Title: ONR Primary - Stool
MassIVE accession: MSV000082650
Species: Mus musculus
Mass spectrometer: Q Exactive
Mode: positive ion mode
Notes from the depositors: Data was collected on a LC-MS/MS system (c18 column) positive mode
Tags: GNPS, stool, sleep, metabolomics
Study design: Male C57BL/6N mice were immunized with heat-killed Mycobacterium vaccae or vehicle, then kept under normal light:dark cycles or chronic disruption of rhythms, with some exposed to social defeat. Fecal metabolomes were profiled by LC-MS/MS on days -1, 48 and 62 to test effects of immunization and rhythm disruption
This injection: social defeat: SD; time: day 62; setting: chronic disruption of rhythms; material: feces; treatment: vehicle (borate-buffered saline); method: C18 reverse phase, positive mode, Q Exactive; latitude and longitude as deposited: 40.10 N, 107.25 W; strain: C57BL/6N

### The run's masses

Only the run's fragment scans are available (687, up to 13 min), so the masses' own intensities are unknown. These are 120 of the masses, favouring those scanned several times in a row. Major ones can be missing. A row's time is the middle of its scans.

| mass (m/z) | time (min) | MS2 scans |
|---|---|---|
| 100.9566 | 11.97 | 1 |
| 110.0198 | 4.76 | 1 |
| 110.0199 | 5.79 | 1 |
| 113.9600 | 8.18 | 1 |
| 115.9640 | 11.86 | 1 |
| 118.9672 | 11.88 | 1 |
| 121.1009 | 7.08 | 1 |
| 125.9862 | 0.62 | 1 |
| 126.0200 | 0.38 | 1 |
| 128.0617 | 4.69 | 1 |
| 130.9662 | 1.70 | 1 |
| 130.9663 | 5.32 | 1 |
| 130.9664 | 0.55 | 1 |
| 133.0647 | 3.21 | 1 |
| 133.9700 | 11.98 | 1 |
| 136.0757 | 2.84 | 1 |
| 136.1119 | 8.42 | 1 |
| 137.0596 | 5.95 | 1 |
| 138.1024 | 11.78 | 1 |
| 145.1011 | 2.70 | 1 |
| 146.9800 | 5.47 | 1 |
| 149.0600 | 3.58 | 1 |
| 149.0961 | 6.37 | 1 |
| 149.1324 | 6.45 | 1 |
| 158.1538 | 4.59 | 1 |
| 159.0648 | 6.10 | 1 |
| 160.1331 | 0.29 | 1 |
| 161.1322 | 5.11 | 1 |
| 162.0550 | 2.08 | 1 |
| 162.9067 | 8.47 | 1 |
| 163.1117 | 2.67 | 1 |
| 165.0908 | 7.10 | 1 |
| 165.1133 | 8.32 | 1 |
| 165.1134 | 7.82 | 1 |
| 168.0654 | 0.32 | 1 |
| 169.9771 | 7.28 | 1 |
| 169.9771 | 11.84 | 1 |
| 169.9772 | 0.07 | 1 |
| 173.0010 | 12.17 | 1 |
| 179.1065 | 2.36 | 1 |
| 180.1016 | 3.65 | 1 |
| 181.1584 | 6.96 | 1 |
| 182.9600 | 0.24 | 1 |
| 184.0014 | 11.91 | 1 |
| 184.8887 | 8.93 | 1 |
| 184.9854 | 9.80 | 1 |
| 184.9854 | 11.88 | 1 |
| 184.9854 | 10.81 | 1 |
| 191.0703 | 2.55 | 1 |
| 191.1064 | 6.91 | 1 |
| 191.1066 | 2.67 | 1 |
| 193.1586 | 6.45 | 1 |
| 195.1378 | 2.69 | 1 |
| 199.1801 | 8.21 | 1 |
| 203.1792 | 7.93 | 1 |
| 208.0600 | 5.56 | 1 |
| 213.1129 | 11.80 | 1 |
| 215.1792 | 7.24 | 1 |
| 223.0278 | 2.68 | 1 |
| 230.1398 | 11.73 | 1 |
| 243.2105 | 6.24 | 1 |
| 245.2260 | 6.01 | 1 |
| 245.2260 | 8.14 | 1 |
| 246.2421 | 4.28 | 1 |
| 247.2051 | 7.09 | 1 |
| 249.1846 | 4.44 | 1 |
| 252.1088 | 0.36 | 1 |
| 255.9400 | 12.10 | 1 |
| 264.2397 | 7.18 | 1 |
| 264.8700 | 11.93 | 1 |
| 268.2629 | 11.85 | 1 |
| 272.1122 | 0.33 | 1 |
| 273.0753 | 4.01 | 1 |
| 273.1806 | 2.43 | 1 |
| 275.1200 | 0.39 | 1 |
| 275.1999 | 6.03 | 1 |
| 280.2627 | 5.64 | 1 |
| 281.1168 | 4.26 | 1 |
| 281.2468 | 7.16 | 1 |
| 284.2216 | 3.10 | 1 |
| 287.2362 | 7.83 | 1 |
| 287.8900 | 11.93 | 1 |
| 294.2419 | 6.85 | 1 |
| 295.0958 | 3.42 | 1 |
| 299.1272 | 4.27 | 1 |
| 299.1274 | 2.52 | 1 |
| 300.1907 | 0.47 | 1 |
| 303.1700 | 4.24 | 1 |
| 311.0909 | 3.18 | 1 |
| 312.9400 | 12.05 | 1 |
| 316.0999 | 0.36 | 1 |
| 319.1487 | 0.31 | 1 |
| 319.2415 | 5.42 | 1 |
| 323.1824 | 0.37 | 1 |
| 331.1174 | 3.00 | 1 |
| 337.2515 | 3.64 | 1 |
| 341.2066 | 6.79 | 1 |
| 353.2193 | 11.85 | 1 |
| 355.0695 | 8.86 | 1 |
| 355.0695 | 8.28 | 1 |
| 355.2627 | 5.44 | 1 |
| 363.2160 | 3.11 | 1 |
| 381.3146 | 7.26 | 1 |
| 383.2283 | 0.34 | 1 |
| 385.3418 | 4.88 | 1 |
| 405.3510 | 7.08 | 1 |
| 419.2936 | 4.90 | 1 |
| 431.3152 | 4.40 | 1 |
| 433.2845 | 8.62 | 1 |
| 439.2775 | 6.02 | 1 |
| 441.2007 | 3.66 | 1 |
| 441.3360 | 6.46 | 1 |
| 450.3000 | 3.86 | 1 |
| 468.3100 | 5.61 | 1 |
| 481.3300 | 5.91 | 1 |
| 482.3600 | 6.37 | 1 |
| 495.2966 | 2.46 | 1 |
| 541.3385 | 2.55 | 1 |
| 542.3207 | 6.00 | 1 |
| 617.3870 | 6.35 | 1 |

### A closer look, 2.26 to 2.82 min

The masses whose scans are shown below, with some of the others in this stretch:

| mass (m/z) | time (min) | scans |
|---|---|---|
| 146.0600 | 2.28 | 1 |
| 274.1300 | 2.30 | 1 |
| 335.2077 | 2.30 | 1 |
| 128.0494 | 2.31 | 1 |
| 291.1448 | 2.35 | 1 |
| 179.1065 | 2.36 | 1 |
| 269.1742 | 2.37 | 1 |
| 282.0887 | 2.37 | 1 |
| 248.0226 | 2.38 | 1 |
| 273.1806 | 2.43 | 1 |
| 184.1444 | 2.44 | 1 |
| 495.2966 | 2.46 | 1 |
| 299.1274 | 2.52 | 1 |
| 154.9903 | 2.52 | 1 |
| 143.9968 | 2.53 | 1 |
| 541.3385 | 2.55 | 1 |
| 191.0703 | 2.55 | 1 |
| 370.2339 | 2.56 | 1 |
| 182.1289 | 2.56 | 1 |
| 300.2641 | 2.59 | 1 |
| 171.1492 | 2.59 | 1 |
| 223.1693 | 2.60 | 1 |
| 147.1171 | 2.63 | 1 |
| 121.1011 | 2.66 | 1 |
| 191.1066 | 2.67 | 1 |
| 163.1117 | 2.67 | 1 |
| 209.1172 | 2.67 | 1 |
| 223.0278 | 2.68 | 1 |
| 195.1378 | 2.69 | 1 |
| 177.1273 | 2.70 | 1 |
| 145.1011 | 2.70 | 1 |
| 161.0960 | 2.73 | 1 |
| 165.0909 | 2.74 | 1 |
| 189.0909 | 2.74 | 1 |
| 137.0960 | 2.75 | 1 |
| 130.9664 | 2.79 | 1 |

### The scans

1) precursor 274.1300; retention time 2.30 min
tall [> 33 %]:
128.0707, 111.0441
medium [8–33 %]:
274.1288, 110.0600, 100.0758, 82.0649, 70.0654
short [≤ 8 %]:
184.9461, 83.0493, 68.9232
By mass alone: 128.0707 C6H10NO2+, 111.0441 C6H7O2+, 110.0600 C6H8NO+, 100.0758 C5H10NO+, 83.0493 C5H7O+, 82.0649 C5H8N+, 70.0654 C4H8N+.

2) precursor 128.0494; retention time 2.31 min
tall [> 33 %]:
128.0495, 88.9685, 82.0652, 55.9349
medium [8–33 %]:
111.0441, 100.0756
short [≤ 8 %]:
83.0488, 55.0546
Best ion formula, uncertain: C9H6N+. Another ion of the same compound would help confirm this. Much of the strong signal is not assigned to this ion.

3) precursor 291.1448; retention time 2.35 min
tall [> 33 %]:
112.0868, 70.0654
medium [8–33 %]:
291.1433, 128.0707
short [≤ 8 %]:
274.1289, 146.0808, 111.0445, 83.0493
Best ion formula, uncertain: C14H19N4O3+. This scan alone may not settle the call.
Annotated peaks: 70.0654 = C4H8N+; 112.0868 = C5H10N3+; 128.0707 = C6H10NO2+; 146.0808 = C6H12NO3+; 291.1433 = C14H19N4O3+ precursor

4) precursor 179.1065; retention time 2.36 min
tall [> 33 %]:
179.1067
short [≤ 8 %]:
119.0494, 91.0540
Likely formula C11H14O2 ([M+H]+, ion C11H15O2+). This scan alone may not settle the call.
Structure candidates for C11H14O2 [M+H]+, most likely first: Isopropyl phenylacetate, CC(C)OC(=O)Cc1ccccc1: 0.24; Benzyl isobutyrate, CC(C)C(=O)OCc1ccccc1: 0.04; 4-(3-hydroxybutyl)benzaldehyde, CC(O)CCc1ccc(C=O)cc1: 0.03; other: 0.69
Annotated peaks: 91.0540 = C7H7+ (C4H8O2 lost); 119.0494 = C8H7O+ (C3H8O lost); 179.1067 = C11H15O2+ precursor

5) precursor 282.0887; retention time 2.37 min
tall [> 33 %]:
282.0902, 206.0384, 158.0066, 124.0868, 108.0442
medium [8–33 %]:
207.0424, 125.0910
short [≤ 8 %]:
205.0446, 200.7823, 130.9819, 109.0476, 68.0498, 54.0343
By mass alone: 124.0868 C6H10N3+, 108.0442 C6H6NO+, 68.0498 C4H6N+.

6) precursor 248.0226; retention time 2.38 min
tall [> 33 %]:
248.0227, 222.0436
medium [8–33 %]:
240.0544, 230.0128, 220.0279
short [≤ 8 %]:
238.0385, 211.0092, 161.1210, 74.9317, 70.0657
Likely calcium adduct ion: CaC10H10NO4+.

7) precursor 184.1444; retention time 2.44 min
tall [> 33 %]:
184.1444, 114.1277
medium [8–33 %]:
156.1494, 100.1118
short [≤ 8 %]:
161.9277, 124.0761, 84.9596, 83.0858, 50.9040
Likely formula C9H17N3O ([M+H]+, ion C9H18N3O+). Class: Carboxylic acids and derivatives.
Structure candidates for C9H17N3O [M+H]+, most likely first: CCCCCC1C(=O)N=C(N)N1C (in silico): 0.16; other: 0.84
Annotated peaks: 83.0858 = C6H11+; 100.1118 = C6H14N+ (C3H4N2O lost); 114.1277 = C7H16N+ (C2H2N2O lost); 124.0761 = C7H10NO+ (C2H8N2 lost); 156.1494 = C8H18N3+ (CO lost); 184.1444 = C9H18N3O+ precursor

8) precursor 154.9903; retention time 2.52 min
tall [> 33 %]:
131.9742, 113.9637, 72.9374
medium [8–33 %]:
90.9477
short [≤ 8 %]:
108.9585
Reads as inorganic or metal-containing ion.

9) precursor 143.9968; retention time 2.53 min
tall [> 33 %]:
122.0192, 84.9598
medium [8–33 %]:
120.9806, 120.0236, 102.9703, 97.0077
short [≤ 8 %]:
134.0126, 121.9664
Reads as inorganic or metal-containing ion. This scan alone may not settle the call.

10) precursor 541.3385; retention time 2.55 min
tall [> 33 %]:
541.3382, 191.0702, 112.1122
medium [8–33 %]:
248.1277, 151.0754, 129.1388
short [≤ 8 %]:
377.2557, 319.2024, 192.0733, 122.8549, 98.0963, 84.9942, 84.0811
Likely formula C30H44N4O5 ([M+H]+, ion C30H45N4O5+).
Annotated peaks: 84.0811 = C5H10N+; 112.1122 = C7H14N+; 129.1388 = C7H17N2+; 151.0754 = C9H11O2+; 191.0702 = C11H11O3+; 248.1277 = C14H18NO3+; 319.2024 = C18H27N2O3+; 377.2557 = C20H33N4O3+; 541.3382 = C30H45N4O5+ precursor

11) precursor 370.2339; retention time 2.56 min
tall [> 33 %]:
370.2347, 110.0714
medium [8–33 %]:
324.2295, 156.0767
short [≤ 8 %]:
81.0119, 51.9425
Best ion formula, uncertain: C18H32N3O5+. Class: Carboxylic acids and derivatives.
Annotated peaks: 110.0714 = C5H8N3+; 156.0767 = C6H10N3O2+; 324.2295 = C17H30N3O3+ (CH2O2 lost); 370.2347 = C18H32N3O5+ precursor

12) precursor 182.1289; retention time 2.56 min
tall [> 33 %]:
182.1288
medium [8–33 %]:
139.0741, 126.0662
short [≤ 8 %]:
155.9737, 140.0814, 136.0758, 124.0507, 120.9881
Best ion formula, uncertain: C9H16N3O+.
Annotated peaks: 124.0507 = C5H6N3O+ (C4H10 lost); 126.0662 = C5H8N3O+ (C4H8 lost); 136.0758 = C8H10NO+ (CH6N2 lost); 139.0741 = C6H9N3O+•; 140.0814 = C6H10N3O+ (C3H6 lost); 182.1288 = C9H16N3O+ precursor

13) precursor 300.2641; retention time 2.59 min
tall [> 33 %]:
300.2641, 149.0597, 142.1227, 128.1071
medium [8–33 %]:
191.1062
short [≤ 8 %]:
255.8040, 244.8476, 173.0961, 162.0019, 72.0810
Ion formula C16H34N3O2+; adduct and structure open. This scan alone may not settle the call.
Annotated peaks: 72.0810 = C4H10N+; 128.1071 = C7H14NO+; 142.1227 = C8H16NO+; 149.0597 = C9H9O2+; 300.2641 = C16H34N3O2+ precursor

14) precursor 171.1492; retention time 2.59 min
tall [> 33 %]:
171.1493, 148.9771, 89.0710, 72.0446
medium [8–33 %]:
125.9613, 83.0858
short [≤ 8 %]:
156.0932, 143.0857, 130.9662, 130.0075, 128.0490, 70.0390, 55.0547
Tentatively 3-Cyclohexyl-1,1-dimethylurea, CN(C)C(=O)NC1CCCCC1 (C9H18N2O, [M+H]+).
Structure candidates for C9H18N2O [M+H]+, most likely first: 3-Cyclohexyl-1,1-dimethylurea, CN(C)C(=O)NC1CCCCC1: 0.55; other: 0.45
Annotated peaks: 55.0547 = C4H7+; 72.0446 = C3H6NO+ (C6H13N lost); 83.0858 = C6H11+ (C3H8N2O lost); 89.0710 = C3H9N2O+ (C6H10 lost); 171.1493 = C9H19N2O+ precursor

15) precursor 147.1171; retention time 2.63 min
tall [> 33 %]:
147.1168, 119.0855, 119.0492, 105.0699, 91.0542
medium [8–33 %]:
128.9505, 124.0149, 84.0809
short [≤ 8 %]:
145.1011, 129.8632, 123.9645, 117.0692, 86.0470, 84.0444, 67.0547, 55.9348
Neutral losses: C2H4 to 119.0855, C3H6 to 105.0699, C4H8 to 91.0542. By mass alone: 145.1011 C11H13+, 119.0855 C9H11+, 105.0699 C8H9+, 91.0542 C7H7+, 67.0547 C5H7+. Often a marker: 91.0542 (benzyl or tropylium); isomers are possible.

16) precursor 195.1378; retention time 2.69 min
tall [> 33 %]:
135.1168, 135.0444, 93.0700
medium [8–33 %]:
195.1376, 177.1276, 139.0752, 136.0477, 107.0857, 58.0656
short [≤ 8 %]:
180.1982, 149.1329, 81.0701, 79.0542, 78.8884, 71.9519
Likely formula C12H18O2 ([M+H]+, ion C12H19O2+).
Structure candidates, most likely first: C=C(C)C1CC=C(C)C(OC(C)=O)C1 as [M+H]+: 0.34; cucurbic acid, CCC=CCC1C(O)CCC1CC(=O)O as [M+H-H2O]+: 0.04; other: 0.62
Annotated peaks: 79.0542 = C6H7+; 81.0701 = C6H9+; 93.0700 = C7H9+; 107.0857 = C8H11+ (C4H8O2 lost); 135.1168 = C10H15+ (C2H4O2 lost); 139.0752 = C8H11O2+ (C4H8 lost); 149.1329 = C11H17+ (CH2O2 lost); 177.1276 = C12H17O+ (H2O lost); 195.1376 = C12H19O2+ precursor

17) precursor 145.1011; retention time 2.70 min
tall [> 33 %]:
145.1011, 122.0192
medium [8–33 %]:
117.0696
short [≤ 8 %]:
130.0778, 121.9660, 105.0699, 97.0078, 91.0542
Ion formula C11H13+; adduct and structure open. Much of the strong signal is not assigned to this ion.

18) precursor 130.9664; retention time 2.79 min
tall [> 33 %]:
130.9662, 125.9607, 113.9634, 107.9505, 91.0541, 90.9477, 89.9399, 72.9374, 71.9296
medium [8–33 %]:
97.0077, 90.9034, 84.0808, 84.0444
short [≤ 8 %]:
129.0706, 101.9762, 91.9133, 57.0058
Reads as inorganic or metal-containing ion.

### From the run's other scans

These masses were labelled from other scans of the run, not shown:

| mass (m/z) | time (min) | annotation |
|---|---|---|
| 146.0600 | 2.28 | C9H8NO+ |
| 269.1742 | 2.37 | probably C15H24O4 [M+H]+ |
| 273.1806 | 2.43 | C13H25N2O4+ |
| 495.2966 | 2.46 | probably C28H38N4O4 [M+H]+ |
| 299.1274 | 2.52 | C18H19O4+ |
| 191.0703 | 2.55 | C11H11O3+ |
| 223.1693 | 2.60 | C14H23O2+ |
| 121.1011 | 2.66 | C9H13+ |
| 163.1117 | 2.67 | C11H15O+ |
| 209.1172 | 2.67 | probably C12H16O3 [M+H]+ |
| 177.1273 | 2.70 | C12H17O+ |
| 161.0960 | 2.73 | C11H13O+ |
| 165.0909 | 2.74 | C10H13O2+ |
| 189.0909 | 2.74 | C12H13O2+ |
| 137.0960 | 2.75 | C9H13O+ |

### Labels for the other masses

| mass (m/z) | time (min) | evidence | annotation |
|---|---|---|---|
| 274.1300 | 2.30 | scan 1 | unknown |
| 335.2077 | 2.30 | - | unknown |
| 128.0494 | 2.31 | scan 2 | tentatively C9H6N+ (the spectrum may be mixed) |
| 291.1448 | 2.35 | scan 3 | tentatively C14H19N4O3+ |
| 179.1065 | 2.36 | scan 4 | probably C11H14O2 [M+H]+ |
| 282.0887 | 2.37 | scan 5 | unknown |
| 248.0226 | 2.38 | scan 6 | probably a calcium adduct ion |
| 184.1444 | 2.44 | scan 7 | probably C9H17N3O [M+H]+ |
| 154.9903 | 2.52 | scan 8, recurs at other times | probably an inorganic or metal-containing ion (perhaps background, or a peak's tail) |
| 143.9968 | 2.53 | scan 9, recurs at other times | probably an inorganic or metal-containing ion (perhaps background, or a peak's tail) |
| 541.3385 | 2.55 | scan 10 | probably C30H44N4O5 [M+H]+ |
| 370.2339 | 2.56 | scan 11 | tentatively C18H32N3O5+ |
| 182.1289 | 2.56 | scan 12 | tentatively C9H16N3O+ |
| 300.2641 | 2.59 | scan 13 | probably C16H34N3O2+ |
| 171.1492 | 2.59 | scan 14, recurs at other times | tentatively 3-Cyclohexyl-1,1-dimethylurea, C9H18N2O [M+H]+ (perhaps background, or a peak's tail) |
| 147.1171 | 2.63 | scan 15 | unknown |
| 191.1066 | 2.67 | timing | probably [M+H-H2O]+ of the molecule that gives 209.1172 (C12H16O3) |
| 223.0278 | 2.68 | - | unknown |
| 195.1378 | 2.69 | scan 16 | probably C12H18O2 [M+H]+ |
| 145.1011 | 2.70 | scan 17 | probably C11H13+ (the spectrum may be mixed) |
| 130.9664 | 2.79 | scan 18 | probably an inorganic or metal-containing ion |

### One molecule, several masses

- At 2.67 min, 2 masses probably come from one molecule, C12H16O3: 209.1172 [M+H]+ and 191.1066 [M+H-H2O]+.